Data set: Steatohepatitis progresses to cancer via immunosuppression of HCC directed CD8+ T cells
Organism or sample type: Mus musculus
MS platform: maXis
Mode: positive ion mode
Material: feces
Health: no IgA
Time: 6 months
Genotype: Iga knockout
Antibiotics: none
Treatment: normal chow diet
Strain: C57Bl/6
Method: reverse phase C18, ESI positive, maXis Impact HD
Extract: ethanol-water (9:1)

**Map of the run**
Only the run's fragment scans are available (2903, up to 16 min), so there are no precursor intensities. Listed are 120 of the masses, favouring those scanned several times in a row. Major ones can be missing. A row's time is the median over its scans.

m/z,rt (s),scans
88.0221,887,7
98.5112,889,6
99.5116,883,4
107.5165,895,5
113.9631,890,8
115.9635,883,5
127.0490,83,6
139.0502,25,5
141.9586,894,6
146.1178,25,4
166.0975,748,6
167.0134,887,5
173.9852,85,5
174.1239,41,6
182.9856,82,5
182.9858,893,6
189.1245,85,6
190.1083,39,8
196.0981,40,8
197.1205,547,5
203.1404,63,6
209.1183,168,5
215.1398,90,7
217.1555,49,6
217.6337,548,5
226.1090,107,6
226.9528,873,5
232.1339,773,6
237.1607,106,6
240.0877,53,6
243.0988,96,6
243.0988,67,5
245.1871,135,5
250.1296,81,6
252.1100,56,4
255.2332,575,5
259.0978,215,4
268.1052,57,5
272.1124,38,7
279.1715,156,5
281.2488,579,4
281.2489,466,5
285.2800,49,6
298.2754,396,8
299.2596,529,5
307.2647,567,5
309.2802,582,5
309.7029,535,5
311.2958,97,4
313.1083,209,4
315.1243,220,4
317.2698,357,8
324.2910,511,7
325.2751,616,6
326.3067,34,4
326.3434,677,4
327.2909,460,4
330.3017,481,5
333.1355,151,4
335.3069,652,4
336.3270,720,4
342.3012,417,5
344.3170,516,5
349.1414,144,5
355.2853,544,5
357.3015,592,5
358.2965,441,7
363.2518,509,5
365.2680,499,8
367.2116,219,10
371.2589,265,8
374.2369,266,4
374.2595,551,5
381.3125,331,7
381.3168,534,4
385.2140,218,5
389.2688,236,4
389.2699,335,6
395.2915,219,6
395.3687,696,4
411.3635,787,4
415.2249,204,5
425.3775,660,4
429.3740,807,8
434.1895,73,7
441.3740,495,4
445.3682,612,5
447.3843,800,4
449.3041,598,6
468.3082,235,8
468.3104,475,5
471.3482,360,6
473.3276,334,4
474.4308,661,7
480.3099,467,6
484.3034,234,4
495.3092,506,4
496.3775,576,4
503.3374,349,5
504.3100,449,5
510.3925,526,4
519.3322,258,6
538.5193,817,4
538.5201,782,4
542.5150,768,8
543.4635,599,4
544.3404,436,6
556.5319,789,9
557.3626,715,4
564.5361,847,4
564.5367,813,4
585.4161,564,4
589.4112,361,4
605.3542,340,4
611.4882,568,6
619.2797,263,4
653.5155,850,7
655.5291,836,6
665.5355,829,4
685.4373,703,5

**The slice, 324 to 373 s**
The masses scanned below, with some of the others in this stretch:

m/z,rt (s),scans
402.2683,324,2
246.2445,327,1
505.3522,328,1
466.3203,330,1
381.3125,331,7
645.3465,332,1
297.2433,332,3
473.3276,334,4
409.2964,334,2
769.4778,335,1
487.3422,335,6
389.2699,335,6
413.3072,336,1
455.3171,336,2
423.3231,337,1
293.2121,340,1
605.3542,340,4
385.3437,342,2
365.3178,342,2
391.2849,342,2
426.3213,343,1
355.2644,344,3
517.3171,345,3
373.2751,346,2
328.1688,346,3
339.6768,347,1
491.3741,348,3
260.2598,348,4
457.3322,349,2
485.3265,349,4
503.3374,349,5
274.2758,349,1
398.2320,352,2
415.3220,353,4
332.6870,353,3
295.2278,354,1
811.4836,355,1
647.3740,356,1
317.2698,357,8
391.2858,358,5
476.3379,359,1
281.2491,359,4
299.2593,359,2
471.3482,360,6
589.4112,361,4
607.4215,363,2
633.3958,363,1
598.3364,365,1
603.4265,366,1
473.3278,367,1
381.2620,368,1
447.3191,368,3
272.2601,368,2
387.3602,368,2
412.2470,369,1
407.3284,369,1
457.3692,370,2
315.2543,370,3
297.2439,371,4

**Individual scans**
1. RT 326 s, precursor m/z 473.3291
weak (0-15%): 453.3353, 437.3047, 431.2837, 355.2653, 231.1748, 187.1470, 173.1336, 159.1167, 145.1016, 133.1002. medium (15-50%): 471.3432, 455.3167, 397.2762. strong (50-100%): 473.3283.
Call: Precursor loses H2O to 455.3167, 2 H2O to 437.3047. Small ions: 159.1167 C12H15+, 145.1016 C11H13+. Formula: undetermined. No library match.

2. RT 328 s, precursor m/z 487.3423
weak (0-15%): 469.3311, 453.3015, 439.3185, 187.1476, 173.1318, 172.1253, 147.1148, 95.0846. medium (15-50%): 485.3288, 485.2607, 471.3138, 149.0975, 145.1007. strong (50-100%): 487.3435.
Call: Tentative composition C30H47O5+.

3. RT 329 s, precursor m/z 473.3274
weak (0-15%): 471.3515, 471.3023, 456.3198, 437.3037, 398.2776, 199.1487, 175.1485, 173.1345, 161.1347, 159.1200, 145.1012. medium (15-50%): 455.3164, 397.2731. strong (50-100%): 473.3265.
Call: Precursor loses 2 H2O to 437.3037. Small ions: 145.1012 C11H13+. Formula: undetermined. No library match.

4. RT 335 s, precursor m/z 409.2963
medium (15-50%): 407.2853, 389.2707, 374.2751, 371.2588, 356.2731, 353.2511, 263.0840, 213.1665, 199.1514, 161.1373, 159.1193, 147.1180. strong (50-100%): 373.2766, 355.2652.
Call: Composition C24H41O5+; not identified further. A better scan would help confirm this.

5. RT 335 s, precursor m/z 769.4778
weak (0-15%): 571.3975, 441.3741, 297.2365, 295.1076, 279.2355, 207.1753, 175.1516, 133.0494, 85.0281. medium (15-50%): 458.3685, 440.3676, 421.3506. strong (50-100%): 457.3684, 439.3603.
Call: Tentative composition C41H69O13+. A better scan would help confirm this. Confidence 0.71.
Peaks: 85.0281 C4H5O2+; 133.0494 C5H9O4+; 421.3506 C23H49O6+; 457.3684 C30H49O3+; 571.3975 C35H55O6+

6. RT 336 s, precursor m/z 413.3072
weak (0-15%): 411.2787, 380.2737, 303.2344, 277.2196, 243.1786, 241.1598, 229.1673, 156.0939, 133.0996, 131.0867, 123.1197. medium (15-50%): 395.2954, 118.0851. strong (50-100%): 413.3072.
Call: Precursor loses H2O to 395.2954. Formula: undetermined. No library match.

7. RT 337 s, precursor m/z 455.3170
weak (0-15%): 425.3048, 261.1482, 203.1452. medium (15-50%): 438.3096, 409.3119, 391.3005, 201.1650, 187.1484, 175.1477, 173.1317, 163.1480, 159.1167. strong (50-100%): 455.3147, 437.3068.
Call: Composition C29H43O4+; not identified further.

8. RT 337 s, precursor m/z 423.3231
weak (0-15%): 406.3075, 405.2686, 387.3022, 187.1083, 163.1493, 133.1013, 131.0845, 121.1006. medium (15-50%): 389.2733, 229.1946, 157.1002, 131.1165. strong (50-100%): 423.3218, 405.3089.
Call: Tentative composition C24H43N2O4+.

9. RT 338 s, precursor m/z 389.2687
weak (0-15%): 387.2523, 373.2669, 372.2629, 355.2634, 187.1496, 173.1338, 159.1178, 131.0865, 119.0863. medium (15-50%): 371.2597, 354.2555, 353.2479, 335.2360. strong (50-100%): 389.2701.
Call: Composition C24H37O4+; not identified further.

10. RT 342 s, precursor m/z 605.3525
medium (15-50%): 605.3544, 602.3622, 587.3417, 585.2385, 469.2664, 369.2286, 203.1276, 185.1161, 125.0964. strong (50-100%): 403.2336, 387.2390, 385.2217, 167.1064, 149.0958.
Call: Small ions: 149.0958 C10H13O+, 125.0964 C8H13O+. Formula: undetermined. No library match.

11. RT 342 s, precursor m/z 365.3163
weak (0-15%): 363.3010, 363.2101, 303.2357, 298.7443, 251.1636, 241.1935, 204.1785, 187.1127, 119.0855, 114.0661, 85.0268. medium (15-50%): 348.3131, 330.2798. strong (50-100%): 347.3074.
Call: Small ions: 119.0855 C9H11+, 114.0661 C4H8N3O+. Formula: undetermined. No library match.

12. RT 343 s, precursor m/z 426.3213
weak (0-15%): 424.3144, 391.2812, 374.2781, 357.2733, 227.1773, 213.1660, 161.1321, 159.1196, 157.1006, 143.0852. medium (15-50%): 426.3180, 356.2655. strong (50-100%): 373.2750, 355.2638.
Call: Composition C24H44NO5+; not identified further. A better scan would help confirm this.

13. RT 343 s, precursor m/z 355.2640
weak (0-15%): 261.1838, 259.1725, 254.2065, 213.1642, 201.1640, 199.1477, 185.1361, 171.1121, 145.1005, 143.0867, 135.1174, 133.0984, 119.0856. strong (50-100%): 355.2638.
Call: Composition C24H35O2+; not identified further.

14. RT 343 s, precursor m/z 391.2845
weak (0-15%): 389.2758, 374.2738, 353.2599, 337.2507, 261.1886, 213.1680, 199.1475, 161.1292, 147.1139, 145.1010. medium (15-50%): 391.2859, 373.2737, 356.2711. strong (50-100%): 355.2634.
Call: C24H39O4+; most likely C24H38O4 as [M+H]+. No structure assigned. Confidence 0.79.
Peaks: 145.1010 C11H13+; 199.1475 C15H19+; 337.2507 C24H33O+; 355.2634 C24H35O2+; 356.2711 C24H36O2+•; 373.2737 C24H37O3+; 391.2859 C24H39O4+ (precursor)

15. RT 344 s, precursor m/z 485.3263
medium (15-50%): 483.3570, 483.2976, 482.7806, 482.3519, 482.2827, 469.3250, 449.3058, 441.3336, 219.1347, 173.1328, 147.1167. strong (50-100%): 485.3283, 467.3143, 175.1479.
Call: Composition C30H45O5+; not identified further. A better scan would help confirm this.

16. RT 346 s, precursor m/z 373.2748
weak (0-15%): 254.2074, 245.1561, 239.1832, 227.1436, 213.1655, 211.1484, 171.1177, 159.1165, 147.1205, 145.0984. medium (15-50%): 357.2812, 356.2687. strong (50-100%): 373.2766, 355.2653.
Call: Small ions: 159.1165 C12H15+. Formula: undetermined. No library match.

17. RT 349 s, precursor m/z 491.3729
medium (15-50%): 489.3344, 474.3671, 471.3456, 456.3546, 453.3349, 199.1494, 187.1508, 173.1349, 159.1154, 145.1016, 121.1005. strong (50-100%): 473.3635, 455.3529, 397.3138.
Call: Composition C30H51O5+; not identified further. A better scan would help confirm this.

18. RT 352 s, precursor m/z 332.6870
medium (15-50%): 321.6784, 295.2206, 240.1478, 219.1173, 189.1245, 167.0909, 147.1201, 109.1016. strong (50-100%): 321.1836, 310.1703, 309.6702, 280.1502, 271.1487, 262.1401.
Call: Small ions: 109.1016 C8H13+. Formula: undetermined. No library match.

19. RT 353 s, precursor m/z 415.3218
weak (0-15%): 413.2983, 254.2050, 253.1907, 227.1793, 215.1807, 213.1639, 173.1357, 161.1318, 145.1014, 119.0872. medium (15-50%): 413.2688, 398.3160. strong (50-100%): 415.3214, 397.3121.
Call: Composition C27H43O3+; not identified further. A better scan would help confirm this.

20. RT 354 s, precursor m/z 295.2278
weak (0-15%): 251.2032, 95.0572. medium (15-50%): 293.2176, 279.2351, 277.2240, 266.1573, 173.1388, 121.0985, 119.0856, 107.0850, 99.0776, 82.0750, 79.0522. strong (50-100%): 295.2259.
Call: Tentative composition C18H31O3+. Some main peaks are unassigned, so the spectrum may be mixed.

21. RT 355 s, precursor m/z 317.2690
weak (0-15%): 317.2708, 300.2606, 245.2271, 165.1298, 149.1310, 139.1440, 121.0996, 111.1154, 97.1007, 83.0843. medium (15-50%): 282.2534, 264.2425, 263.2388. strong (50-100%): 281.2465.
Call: Composition C18H37O4+; not identified further. A better scan would help confirm this. Confidence 0.97.
Structure candidates for C18H36O4 [M+H]+, most likely first: 9,10-Dihydroxystearic acid, CCCCCCCCC(O)C(O)CCCCCCCC(=O)O 11%; CCCCC(O)CCCCCCCCCCC(O)CC(=O)O (in silico) 3%; not listed 86%
Peaks: 97.1007 C7H13+; 281.2465 C18H33O2+; 317.2708 C18H37O4+ (precursor)

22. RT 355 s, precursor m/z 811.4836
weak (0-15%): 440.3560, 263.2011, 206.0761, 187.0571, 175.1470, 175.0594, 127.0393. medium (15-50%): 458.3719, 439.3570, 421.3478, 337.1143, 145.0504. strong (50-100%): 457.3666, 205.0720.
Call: Tentative composition C43H71O14+. A better scan would help confirm this.

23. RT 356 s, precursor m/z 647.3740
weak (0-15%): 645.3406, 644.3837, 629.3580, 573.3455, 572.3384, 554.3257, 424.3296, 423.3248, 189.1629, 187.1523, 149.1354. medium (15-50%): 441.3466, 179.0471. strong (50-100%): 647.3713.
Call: Precursor loses C2H5NO2 to 572.3384. Formula: undetermined. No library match.

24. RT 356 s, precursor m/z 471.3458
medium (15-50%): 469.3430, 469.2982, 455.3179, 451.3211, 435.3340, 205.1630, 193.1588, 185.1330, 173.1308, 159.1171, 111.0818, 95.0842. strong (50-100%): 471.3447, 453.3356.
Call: Tentative composition C28H48NaO4+.

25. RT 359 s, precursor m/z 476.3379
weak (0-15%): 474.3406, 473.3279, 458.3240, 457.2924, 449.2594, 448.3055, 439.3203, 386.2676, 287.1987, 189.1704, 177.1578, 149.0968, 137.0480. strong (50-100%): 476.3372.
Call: Tentative composition C28H46NO5+.

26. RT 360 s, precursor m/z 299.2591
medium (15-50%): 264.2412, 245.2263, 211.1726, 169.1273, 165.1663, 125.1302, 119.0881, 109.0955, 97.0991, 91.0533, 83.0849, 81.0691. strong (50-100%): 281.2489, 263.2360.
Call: Composition C18H35O3+; not identified further.

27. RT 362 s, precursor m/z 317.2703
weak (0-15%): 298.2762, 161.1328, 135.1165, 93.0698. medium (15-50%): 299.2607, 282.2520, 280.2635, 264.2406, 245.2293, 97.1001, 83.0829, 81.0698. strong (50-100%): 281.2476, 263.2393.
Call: Composition C18H37O4+; not identified further.

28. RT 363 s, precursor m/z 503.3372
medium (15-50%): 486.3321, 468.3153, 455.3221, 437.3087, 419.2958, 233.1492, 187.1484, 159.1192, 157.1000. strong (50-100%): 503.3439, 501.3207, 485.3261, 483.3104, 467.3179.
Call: Formula: undetermined. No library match.

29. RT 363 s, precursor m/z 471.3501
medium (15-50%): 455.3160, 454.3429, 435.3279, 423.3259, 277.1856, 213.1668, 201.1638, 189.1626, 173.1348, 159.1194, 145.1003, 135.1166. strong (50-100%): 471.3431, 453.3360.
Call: Precursor loses H2O to 453.3360, 2 H2O to 435.3279. Small ions: 145.1003 C11H13+, 135.1166 C10H15+. Formula: undetermined. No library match.

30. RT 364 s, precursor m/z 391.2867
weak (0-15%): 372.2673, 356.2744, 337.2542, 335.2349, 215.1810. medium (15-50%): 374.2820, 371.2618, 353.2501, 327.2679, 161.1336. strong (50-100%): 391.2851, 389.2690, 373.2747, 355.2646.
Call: Composition C24H39O4+; not identified further. A better scan would help confirm this.

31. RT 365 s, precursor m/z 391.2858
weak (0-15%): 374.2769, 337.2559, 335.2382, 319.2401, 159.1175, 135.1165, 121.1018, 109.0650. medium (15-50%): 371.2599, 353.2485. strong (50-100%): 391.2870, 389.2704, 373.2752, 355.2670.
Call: Small ions: 135.1165 C10H15+, 109.0650 C7H9O+. Formula: undetermined. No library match.

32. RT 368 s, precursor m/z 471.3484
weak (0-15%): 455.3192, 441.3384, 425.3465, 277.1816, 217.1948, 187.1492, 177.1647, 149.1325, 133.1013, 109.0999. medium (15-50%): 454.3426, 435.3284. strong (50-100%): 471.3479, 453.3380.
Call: Composition C30H47O4+; not identified further.

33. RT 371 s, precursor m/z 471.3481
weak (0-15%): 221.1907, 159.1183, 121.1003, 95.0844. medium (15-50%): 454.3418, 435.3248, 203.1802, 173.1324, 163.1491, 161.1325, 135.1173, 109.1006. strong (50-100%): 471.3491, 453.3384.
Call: Precursor loses 2 H2O to 435.3248. Small ions: 173.1324 C13H17+, 161.1325 C12H17+, 135.1173 C10H15+, 121.1003 C9H13+, 109.1006 C8H13+. Formula: undetermined. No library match.

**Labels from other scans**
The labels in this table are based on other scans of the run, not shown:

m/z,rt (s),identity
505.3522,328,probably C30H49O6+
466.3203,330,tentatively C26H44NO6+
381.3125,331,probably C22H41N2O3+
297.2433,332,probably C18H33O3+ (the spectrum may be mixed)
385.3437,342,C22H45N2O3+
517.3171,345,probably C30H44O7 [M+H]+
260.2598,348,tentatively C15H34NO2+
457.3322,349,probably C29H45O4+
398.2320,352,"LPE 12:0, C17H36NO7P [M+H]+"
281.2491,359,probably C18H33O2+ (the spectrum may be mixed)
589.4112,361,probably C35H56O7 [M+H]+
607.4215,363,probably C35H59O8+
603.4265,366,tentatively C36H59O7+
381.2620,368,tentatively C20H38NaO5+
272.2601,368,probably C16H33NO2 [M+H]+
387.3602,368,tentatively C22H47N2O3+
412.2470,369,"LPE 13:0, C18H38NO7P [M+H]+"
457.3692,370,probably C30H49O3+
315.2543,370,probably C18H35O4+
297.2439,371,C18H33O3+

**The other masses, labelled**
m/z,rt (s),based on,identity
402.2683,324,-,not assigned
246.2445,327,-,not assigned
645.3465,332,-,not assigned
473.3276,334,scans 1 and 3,not assigned
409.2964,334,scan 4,probably C24H41O5+
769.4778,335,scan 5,tentatively C41H69O13+
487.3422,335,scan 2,tentatively C30H47O5+
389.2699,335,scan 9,probably C24H37O4+
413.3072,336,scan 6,not assigned
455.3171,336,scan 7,probably C29H43O4+
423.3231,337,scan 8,tentatively C24H43N2O4+
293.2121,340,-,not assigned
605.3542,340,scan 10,not assigned
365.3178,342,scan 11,not assigned
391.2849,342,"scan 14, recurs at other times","probably C24H38O4 [M+H]+ (perhaps background, or a peak's tail)"
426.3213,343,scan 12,probably C24H44NO5+
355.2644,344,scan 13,probably C24H35O2+
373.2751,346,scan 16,not assigned
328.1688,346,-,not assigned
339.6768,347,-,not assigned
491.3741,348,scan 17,probably C30H51O5+
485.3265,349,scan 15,probably C30H45O5+
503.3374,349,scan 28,not assigned
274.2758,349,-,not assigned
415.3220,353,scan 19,probably C27H43O3+
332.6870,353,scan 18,not assigned
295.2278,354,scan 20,tentatively C18H31O3+ (the spectrum may be mixed)
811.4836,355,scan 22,tentatively C43H71O14+
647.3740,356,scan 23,not assigned
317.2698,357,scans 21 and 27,probably C18H37O4+
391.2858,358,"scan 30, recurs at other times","probably C24H39O4+ (perhaps background, or a peak's tail)"
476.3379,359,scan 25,tentatively C28H46NO5+
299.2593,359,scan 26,probably C18H35O3+
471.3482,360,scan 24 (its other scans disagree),tentatively C28H48NaO4+
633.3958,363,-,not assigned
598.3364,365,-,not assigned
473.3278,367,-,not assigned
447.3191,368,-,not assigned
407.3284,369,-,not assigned